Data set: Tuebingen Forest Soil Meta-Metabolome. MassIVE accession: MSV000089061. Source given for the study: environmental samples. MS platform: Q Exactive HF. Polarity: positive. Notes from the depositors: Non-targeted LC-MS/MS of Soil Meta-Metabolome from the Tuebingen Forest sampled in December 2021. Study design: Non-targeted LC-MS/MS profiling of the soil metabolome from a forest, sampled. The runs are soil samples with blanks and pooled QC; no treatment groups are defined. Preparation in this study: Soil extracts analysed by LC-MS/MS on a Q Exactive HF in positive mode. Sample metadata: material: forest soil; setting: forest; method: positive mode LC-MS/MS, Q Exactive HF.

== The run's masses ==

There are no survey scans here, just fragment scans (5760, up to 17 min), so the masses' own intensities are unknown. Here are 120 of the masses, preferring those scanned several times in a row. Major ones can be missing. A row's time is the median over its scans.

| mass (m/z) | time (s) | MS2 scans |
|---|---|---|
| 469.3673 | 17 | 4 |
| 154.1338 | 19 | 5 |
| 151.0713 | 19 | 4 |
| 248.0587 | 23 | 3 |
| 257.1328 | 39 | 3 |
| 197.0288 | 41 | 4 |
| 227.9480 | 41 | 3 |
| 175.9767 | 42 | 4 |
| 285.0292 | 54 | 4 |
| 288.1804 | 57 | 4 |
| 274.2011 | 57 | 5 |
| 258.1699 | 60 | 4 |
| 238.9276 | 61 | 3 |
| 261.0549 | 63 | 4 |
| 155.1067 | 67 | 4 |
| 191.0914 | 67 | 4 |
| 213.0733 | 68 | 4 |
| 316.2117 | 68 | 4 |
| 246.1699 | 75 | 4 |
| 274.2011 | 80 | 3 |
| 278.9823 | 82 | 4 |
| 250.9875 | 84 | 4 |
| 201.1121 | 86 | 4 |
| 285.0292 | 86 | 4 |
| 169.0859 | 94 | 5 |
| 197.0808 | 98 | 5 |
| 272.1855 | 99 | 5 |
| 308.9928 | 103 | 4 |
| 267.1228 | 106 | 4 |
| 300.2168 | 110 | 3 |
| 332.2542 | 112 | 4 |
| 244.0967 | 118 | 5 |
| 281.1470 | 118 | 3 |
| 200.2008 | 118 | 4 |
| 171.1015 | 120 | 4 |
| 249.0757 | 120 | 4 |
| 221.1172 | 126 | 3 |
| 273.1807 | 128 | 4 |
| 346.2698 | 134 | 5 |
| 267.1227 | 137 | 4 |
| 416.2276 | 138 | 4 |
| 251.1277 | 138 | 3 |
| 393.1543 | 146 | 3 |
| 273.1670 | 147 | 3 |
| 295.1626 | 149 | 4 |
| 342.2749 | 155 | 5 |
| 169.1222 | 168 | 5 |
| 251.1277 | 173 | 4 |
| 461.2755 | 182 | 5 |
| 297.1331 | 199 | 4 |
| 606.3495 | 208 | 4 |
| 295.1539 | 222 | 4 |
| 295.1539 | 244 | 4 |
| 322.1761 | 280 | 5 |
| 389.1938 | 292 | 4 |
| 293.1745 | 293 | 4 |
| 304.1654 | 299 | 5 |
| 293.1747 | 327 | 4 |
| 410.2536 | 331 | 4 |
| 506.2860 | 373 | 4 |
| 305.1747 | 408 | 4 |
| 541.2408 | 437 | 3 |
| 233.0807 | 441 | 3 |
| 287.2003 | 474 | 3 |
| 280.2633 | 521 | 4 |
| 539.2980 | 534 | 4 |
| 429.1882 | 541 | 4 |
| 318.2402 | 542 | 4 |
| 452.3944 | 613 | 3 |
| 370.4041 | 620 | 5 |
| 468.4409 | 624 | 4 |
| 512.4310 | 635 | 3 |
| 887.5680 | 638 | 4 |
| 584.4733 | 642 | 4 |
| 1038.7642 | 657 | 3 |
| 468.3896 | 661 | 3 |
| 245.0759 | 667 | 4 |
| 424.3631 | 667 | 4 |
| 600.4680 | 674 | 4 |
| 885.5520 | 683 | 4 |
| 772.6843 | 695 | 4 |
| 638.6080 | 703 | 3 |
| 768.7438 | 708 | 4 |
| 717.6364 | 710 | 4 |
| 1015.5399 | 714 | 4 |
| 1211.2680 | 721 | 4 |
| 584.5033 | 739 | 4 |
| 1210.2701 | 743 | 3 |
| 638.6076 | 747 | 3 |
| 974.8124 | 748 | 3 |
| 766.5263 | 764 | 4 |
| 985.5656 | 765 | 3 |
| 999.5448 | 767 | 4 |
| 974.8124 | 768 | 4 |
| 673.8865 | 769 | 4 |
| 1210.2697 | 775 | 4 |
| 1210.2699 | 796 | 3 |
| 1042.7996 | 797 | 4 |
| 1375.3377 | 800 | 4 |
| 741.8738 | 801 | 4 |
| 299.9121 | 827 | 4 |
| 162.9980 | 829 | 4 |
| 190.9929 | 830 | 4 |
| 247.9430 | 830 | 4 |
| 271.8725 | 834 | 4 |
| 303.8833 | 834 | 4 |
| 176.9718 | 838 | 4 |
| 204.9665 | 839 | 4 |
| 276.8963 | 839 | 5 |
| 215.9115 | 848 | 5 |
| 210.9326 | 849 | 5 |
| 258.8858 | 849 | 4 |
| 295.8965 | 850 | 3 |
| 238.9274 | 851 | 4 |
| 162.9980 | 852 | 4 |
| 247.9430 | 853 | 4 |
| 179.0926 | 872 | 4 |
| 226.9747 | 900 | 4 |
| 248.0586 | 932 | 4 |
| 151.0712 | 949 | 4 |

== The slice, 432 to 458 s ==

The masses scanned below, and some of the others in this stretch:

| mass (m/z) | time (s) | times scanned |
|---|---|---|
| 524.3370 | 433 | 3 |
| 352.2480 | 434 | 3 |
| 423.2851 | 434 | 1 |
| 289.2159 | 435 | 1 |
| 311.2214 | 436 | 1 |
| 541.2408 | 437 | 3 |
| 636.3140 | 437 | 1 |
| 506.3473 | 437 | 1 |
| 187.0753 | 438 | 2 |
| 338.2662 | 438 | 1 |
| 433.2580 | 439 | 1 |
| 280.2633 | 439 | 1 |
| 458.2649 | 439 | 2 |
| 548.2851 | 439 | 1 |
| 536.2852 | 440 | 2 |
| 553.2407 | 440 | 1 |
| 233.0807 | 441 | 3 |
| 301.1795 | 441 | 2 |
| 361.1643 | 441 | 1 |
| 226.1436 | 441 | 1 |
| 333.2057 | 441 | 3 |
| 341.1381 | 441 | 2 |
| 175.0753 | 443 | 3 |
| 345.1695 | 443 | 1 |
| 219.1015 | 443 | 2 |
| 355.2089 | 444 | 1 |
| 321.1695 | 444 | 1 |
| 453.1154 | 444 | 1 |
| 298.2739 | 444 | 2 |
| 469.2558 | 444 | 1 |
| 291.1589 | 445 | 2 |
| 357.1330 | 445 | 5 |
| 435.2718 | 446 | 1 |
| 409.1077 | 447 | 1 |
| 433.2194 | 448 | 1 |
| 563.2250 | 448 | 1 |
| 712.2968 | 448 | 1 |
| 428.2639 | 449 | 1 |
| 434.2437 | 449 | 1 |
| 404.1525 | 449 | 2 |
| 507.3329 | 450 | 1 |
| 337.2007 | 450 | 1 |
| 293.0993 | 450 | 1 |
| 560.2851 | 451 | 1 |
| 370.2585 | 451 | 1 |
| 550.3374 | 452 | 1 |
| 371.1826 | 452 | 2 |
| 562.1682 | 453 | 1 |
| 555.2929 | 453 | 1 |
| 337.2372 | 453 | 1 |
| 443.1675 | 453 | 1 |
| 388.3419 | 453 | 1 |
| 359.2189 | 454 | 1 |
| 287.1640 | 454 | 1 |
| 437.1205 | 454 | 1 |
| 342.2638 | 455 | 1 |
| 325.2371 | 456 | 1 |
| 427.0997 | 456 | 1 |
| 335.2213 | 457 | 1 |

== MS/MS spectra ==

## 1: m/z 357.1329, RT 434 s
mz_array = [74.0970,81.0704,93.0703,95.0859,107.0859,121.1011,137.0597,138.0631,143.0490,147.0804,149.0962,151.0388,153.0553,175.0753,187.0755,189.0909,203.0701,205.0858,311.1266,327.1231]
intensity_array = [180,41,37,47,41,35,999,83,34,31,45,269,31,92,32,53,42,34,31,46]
Composition C20H21O6+; not identified further.
Annotated peaks: 327.1231 C19H19O5+; 203.0701 C12H11O3+; 189.0909 C12H13O2+; 175.0753 C11H11O2+; 151.0388 C8H7O3+; 137.0597 C8H9O2+; 107.0859 C8H11+; 95.0859 C7H11+; 81.0704 C6H9+

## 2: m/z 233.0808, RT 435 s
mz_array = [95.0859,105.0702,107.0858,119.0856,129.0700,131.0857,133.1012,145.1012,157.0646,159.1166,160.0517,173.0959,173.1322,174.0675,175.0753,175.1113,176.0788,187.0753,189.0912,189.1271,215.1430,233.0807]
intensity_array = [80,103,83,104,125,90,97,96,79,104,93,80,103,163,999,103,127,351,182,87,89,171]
Composition C13H13O4+; not identified further.
Annotated peaks: 233.0807 C13H13O4+ precursor; 189.0912 C12H13O2+; 187.0753 C12H11O2+; 175.0753 C11H11O2+; 174.0675 C11H10O2+•; 157.0646 C11H9O+; 129.0700 C10H9+; 119.0856 C9H11+; 105.0702 C8H9+

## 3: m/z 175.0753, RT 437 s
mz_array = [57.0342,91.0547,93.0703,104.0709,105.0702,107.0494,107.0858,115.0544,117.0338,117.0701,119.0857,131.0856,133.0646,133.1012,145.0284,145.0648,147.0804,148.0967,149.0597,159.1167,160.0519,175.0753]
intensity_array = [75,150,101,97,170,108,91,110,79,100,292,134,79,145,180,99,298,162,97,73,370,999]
Composition C11H11O2+; not identified further.
Annotated peaks: 175.0753 C11H11O2+ precursor; 160.0519 C10H8O2+•; 149.0597 C9H9O2+; 145.0648 C10H9O+; 145.0284 C9H5O2+; 133.0646 C9H9O+; 119.0857 C9H11+; 117.0701 C9H9+; 117.0338 C8H5O+; 115.0544 C9H7+; 107.0494 C7H7O+; 105.0702 C8H9+; 93.0703 C7H9+; 91.0547 C7H7+; 57.0342 C3H5O+

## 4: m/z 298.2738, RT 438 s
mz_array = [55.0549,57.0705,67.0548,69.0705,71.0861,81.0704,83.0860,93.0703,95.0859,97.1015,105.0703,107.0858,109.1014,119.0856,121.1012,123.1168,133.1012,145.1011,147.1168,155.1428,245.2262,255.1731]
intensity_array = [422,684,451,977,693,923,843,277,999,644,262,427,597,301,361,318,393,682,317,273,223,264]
Composition C18H36NO2+; not identified further.
Annotated peaks: 245.2262 C18H29+; 155.1428 C10H19O+; 147.1168 C11H15+; 123.1168 C9H15+; 119.0856 C9H11+; 109.1014 C8H13+; 107.0858 C8H11+; 105.0703 C8H9+; 97.1015 C7H13+; 95.0859 C7H11+; 93.0703 C7H9+; 83.0860 C6H11+; 81.0704 C6H9+; 71.0861 C5H11+; 69.0705 C5H9+; 67.0548 C5H7+; 57.0705 C4H9+; 55.0549 C4H7+

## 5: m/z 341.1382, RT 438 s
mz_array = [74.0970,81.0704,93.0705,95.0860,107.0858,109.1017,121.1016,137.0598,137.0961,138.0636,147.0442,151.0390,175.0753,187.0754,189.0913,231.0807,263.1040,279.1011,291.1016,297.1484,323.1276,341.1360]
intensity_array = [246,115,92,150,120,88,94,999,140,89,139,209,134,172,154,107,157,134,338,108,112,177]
Composition C20H21O5+; not identified further.
Annotated peaks: 341.1360 C20H21O5+ precursor; 323.1276 C20H19O4+; 297.1484 C19H21O3+; 291.1016 C19H15O3+; 231.0807 C17H11O+; 189.0913 C12H13O2+; 187.0754 C12H11O2+; 175.0753 C11H11O2+; 151.0390 C8H7O3+; 147.0442 C9H7O2+; 137.0961 C9H13O+; 137.0598 C8H9O2+; 109.1017 C8H13+; 107.0858 C8H11+; 95.0860 C7H11+; 93.0705 C7H9+; 81.0704 C6H9+

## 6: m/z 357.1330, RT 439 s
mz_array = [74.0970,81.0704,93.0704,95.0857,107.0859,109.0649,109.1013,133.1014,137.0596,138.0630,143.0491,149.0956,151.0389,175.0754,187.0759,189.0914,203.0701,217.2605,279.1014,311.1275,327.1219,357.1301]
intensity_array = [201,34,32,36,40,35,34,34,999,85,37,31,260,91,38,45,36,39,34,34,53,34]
Composition C20H21O6+; not identified further.
Annotated peaks: 357.1301 C20H21O6+ precursor; 189.0914 C12H13O2+; 175.0754 C11H11O2+; 151.0389 C8H7O3+; 137.0596 C8H9O2+; 107.0859 C8H11+

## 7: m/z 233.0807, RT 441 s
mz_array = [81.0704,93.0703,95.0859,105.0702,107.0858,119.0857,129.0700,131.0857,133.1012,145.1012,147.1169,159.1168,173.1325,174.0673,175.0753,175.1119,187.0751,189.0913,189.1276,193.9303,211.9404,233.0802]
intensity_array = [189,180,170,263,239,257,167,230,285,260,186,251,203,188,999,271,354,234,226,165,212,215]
Composition C13H13O4+; not identified further.
Annotated peaks: 233.0802 C13H13O4+ precursor; 189.0913 C12H13O2+; 187.0751 C12H11O2+; 175.0753 C11H11O2+; 174.0673 C11H10O2+•; 129.0700 C10H9+; 119.0857 C9H11+; 105.0702 C8H9+; 93.0703 C7H9+; 81.0704 C6H9+

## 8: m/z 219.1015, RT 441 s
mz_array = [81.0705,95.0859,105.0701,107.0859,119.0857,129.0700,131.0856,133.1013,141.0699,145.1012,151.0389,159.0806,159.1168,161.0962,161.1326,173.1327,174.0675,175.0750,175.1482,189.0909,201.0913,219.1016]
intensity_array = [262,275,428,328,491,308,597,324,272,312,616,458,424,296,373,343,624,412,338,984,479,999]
Composition C13H15O3+; not identified further.
Annotated peaks: 219.1016 C13H15O3+ precursor; 201.0913 C13H13O2+; 189.0909 C12H13O2+; 175.0750 C11H11O2+; 174.0675 C11H10O2+•; 161.0962 C11H13O+; 159.0806 C11H11O+; 151.0389 C8H7O3+; 141.0699 C11H9+; 129.0700 C10H9+; 119.0857 C9H11+; 107.0859 C8H11+; 105.0701 C8H9+; 95.0859 C7H11+; 81.0705 C6H9+

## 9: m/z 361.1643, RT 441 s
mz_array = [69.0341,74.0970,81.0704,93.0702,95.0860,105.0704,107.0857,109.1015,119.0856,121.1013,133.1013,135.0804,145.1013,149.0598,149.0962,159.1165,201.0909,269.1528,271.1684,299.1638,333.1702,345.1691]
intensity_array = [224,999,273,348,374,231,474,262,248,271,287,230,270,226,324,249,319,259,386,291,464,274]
Composition C20H25O6+; not identified further.
Annotated peaks: 333.1702 C19H25O5+; 201.0909 C13H13O2+; 149.0598 C9H9O2+; 119.0856 C9H11+; 109.1015 C8H13+; 107.0857 C8H11+; 105.0704 C8H9+; 95.0860 C7H11+; 93.0702 C7H9+; 81.0704 C6H9+; 69.0341 C4H5O+

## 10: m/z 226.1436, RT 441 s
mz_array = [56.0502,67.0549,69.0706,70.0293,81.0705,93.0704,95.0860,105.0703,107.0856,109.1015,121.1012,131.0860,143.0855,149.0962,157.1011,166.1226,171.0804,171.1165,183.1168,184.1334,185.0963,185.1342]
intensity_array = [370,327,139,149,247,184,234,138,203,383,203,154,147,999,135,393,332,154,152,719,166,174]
Composition C12H20NO3+; not identified further.
Annotated peaks: 184.1334 C10H18NO2+; 166.1226 C10H16NO+; 143.0855 C11H11+; 109.1015 C8H13+; 107.0856 C8H11+; 105.0703 C8H9+; 95.0860 C7H11+; 93.0704 C7H9+; 81.0705 C6H9+; 70.0293 C3H4NO+; 69.0706 C5H9+; 67.0549 C5H7+; 56.0502 C3H6N+

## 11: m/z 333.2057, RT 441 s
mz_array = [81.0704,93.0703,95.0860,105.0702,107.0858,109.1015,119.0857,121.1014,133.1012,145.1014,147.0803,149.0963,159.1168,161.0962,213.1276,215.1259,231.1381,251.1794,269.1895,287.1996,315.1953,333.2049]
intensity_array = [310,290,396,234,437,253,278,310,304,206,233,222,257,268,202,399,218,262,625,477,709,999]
Composition C20H29O4+; not identified further.
Annotated peaks: 333.2049 C20H29O4+ precursor; 315.1953 C20H27O3+; 251.1794 C19H23+; 231.1381 C15H19O2+; 213.1276 C15H17O+; 161.0962 C11H13O+; 119.0857 C9H11+; 109.1015 C8H13+; 107.0858 C8H11+; 105.0702 C8H9+; 95.0860 C7H11+; 93.0703 C7H9+; 81.0704 C6H9+

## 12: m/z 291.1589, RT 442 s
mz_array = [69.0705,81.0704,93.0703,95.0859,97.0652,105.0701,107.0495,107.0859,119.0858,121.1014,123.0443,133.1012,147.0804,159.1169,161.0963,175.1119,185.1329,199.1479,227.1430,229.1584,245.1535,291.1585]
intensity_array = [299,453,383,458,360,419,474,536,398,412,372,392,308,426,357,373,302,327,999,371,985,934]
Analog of 7alpha-Hydroxydehydrocostus lactone (C=C1CCC2(O)C(=C)C(=O)OC2C2C(=C)CCC12); mass difference +44.0262, +C2H4O. Formula C17H22O4, [M+H]+. The formula is firmer than the structure.
Annotated peaks: 291.1585 C17H23O4+ precursor; 245.1535 C16H21O2+; 227.1430 C16H19O+; 175.1119 C12H15O+; 161.0963 C11H13O+; 119.0858 C9H11+; 107.0859 C8H11+; 105.0701 C8H9+; 97.0652 C6H9O+; 95.0859 C7H11+; 93.0703 C7H9+; 81.0704 C6H9+; 69.0705 C5H9+

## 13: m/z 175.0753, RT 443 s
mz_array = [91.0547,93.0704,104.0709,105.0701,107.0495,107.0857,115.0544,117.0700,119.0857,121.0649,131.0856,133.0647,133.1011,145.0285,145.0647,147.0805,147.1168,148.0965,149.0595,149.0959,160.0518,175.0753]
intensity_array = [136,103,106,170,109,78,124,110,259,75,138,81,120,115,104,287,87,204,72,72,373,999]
Composition C11H11O2+; not identified further.
Annotated peaks: 175.0753 C11H11O2+ precursor; 160.0518 C10H8O2+•; 149.0595 C9H9O2+; 145.0647 C10H9O+; 145.0285 C9H5O2+; 133.0647 C9H9O+; 121.0649 C8H9O+; 119.0857 C9H11+; 117.0700 C9H9+; 115.0544 C9H7+; 107.0495 C7H7O+; 105.0701 C8H9+; 93.0704 C7H9+; 91.0547 C7H7+

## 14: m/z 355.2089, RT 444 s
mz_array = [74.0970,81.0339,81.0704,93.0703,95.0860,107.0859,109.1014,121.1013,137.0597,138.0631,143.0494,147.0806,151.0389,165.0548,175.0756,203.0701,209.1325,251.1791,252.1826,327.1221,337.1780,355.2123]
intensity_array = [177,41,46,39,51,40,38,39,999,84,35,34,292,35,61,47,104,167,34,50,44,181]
Small ions: 151.0389 C8H7O3+, 95.0860 C7H11+, 74.0970 C4H12N+. Formula: undetermined. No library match.

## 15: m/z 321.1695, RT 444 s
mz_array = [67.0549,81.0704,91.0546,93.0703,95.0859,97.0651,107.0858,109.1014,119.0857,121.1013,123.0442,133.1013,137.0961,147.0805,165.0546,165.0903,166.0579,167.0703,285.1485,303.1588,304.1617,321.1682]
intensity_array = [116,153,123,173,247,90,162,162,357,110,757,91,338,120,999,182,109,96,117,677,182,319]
Likely formula C18H24O5 ([M+H]+, ion C18H25O5+).
Annotated peaks: 321.1682 C18H25O5+ precursor; 285.1485 C18H21O3+; 167.0703 C9H11O3+; 165.0546 C9H9O3+; 137.0961 C9H13O+; 123.0442 C7H7O2+; 119.0857 C9H11+; 109.1014 C8H13+; 107.0858 C8H11+; 97.0651 C6H9O+; 95.0859 C7H11+; 93.0703 C7H9+; 91.0546 C7H7+; 81.0704 C6H9+; 67.0549 C5H7+

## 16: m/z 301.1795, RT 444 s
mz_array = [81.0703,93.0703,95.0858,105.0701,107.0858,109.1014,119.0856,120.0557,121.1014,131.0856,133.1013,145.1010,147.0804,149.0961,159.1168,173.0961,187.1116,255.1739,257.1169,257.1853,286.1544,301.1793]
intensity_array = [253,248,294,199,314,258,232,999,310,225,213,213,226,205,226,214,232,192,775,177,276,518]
Composition C19H25O3+; not identified further.
Annotated peaks: 301.1793 C19H25O3+ precursor; 257.1169 C16H17O3+; 187.1116 C13H15O+; 173.0961 C12H13O+; 119.0856 C9H11+; 109.1014 C8H13+; 107.0858 C8H11+; 105.0701 C8H9+; 95.0858 C7H11+; 93.0703 C7H9+; 81.0703 C6H9+

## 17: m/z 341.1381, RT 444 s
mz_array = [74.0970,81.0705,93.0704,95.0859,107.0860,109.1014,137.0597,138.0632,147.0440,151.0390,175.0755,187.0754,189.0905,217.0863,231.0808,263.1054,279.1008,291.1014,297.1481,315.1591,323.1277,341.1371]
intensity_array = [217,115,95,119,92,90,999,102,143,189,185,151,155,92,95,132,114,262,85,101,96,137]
Composition C20H21O5+; not identified further.
Annotated peaks: 341.1371 C20H21O5+ precursor; 323.1277 C20H19O4+; 291.1014 C19H15O3+; 231.0808 C17H11O+; 217.0863 C13H13O3+; 189.0905 C12H13O2+; 187.0754 C12H11O2+; 175.0755 C11H11O2+; 151.0390 C8H7O3+; 147.0440 C9H7O2+; 137.0597 C8H9O2+; 109.1014 C8H13+; 107.0860 C8H11+; 95.0859 C7H11+; 93.0704 C7H9+; 81.0705 C6H9+

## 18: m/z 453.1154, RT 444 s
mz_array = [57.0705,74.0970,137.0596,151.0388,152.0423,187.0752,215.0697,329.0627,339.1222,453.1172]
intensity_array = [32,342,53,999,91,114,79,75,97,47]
Likely formula C22H22O9 ([M+Na]+, ion C22H22NaO9+).
Annotated peaks: 453.1172 C22H22NaO9+ precursor; 339.1222 C18H20NaO5+; 187.0752 C12H11O2+; 151.0388 C8H7O3+; 137.0596 C8H9O2+

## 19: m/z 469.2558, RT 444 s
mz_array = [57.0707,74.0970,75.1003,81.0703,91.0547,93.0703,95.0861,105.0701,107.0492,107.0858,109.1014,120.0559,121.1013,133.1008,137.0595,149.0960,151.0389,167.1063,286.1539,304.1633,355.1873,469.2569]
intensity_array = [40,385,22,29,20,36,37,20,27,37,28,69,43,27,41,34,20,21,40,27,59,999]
Best ion formula, uncertain: C26H38NaO6+.

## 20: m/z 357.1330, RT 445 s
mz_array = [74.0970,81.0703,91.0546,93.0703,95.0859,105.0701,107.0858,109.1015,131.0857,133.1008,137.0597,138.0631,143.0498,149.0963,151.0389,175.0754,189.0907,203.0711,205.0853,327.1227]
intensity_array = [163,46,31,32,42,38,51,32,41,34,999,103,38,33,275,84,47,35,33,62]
Likely formula C20H20O6 ([M+H]+, ion C20H21O6+).
Ranked candidates: Pluviatilol, COc1cc(C2OCC3C(c4ccc5c(c4)OCO5)OCC23)ccc1O as [M+H]+, p=0.24; 6-hydroxypinoresinol, COc1cc(C2OCC3C2COC3(O)c2ccc(O)c(OC)c2)ccc1O as [M+H-H2O]+, p=0.09; not listed, p=0.67
Annotated peaks: 327.1227 C19H19O5+; 189.0907 C12H13O2+; 175.0754 C11H11O2+; 151.0389 C8H7O3+; 137.0597 C8H9O2+; 107.0858 C8H11+; 95.0859 C7H11+; 81.0703 C6H9+

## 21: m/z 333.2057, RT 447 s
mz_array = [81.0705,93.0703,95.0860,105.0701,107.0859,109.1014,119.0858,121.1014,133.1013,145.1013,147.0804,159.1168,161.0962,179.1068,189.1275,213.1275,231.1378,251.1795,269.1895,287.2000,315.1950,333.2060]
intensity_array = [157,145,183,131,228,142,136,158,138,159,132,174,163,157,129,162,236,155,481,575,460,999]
Likely formula C20H28O4 ([M+H]+, ion C20H29O4+).
Annotated peaks: 333.2060 C20H29O4+ precursor; 251.1795 C19H23+; 231.1378 C15H19O2+; 213.1275 C15H17O+; 189.1275 C13H17O+; 179.1068 C11H15O2+; 161.0962 C11H13O+; 119.0858 C9H11+; 109.1014 C8H13+; 107.0859 C8H11+; 105.0701 C8H9+; 95.0860 C7H11+; 93.0703 C7H9+; 81.0705 C6H9+

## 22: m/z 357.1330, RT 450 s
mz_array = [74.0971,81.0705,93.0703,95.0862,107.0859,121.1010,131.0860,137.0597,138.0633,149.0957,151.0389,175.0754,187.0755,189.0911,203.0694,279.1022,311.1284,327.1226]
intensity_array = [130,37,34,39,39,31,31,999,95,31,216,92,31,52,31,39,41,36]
Likely formula C20H20O6 ([M+H]+, ion C20H21O6+).
Ranked candidates: Pluviatilol, COc1cc(C2OCC3C(c4ccc5c(c4)OCO5)OCC23)ccc1O as [M+H]+, p=0.24; 6-hydroxypinoresinol, COc1cc(C2OCC3C2COC3(O)c2ccc(O)c(OC)c2)ccc1O as [M+H-H2O]+, p=0.09; not listed, p=0.67
Annotated peaks: 311.1284 C19H19O4+; 189.0911 C12H13O2+; 175.0754 C11H11O2+; 151.0389 C8H7O3+; 137.0597 C8H9O2+

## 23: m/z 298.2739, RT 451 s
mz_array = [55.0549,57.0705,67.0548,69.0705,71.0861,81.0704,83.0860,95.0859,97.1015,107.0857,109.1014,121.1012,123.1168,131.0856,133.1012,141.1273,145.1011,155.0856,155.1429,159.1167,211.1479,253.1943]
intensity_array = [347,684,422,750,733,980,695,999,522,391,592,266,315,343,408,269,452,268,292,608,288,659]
Composition C18H36NO2+; not identified further. Another ion of the same compound would help confirm this.
Annotated peaks: 155.1429 C10H19O+; 141.1273 C9H17O+; 123.1168 C9H15+; 109.1014 C8H13+; 107.0857 C8H11+; 97.1015 C7H13+; 95.0859 C7H11+; 83.0860 C6H11+; 81.0704 C6H9+; 71.0861 C5H11+; 69.0705 C5H9+; 67.0548 C5H7+; 57.0705 C4H9+; 55.0549 C4H7+

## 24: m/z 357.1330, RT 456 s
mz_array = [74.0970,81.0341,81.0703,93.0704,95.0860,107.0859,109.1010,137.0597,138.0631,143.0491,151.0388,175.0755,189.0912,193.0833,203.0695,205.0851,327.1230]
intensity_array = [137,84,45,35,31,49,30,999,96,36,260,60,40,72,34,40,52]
Likely formula C20H20O6 ([M+H]+, ion C20H21O6+).
Ranked candidates: Pluviatilol, COc1cc(C2OCC3C(c4ccc5c(c4)OCO5)OCC23)ccc1O as [M+H]+, p=0.24; 6-hydroxypinoresinol, COc1cc(C2OCC3C2COC3(O)c2ccc(O)c(OC)c2)ccc1O as [M+H-H2O]+, p=0.09; not listed, p=0.67
Annotated peaks: 327.1230 C19H19O5+; 189.0912 C12H13O2+; 175.0755 C11H11O2+; 151.0388 C8H7O3+; 137.0597 C8H9O2+; 107.0859 C8H11+; 81.0703 C6H9+; 81.0341 C5H5O+

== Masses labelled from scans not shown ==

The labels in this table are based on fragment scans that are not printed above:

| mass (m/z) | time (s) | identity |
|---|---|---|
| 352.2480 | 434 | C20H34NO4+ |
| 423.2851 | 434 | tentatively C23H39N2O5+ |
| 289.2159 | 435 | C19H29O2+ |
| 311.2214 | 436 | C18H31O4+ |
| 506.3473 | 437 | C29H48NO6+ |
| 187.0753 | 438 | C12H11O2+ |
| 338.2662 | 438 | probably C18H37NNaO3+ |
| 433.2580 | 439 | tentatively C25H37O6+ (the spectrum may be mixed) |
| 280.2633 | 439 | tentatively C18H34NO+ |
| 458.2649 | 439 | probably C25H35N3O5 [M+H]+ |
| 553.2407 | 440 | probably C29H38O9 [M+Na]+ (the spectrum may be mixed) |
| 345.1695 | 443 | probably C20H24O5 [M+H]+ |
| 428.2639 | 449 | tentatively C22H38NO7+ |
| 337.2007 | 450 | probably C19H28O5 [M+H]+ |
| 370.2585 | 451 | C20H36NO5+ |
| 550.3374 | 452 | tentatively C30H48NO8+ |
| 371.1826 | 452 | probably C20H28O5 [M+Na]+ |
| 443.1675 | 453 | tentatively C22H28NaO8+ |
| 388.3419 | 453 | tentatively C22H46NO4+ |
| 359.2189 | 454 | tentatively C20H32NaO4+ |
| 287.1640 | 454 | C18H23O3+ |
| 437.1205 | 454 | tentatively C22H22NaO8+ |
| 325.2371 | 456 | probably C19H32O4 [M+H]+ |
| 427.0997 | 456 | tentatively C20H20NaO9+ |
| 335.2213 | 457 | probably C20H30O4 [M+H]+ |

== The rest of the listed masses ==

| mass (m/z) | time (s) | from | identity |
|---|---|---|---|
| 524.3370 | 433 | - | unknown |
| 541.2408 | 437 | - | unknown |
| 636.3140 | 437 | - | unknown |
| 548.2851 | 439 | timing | probably [M+NH4]+ of the molecule that gives 553.2407 (C29H38O9) |
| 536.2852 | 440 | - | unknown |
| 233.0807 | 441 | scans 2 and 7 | C13H13O4+ |
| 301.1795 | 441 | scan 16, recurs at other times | C19H25O3+ (perhaps background, or a peak's tail) |
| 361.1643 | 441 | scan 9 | C20H25O6+ |
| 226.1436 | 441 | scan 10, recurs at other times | C12H20NO3+ (perhaps background, or a peak's tail) |
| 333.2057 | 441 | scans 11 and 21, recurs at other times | probably C20H28O4 [M+H]+ (perhaps background, or a peak's tail) |
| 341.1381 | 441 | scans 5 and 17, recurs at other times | C20H21O5+ (perhaps background, or a peak's tail) |
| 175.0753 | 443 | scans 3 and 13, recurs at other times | C11H11O2+ (perhaps background, or a peak's tail) |
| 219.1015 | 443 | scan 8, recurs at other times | C13H15O3+ (perhaps background, or a peak's tail) |
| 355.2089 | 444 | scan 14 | unknown |
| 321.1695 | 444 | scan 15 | probably C18H24O5 [M+H]+ |
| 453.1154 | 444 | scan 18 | probably C22H22O9 [M+Na]+ |
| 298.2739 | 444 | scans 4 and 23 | C18H36NO2+ |
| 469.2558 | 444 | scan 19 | tentatively C26H38NaO6+ |
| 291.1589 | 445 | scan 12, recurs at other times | probably C17H22O4 [M+H]+ (perhaps background, or a peak's tail) |
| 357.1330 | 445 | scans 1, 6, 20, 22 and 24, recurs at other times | probably C20H20O6 [M+H]+ (perhaps background, or a peak's tail) |
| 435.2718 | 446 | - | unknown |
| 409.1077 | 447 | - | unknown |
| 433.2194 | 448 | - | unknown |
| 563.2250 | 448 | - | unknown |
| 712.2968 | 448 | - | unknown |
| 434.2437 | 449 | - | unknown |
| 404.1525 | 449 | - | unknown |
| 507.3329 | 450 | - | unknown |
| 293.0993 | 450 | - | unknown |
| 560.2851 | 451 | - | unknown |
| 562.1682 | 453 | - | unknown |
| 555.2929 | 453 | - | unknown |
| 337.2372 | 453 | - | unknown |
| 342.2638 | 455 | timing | probably [M+NH4]+ of the molecule that gives 325.2371 (C19H32O4) |

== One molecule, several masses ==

- At 440 s, 2 masses probably come from one molecule, C29H38O9: 553.2407 [M+Na]+ and 548.2851 [M+NH4]+.
- At 456 s, 2 masses probably come from one molecule, C19H32O4: 325.2371 [M+H]+ and 342.2638 [M+NH4]+.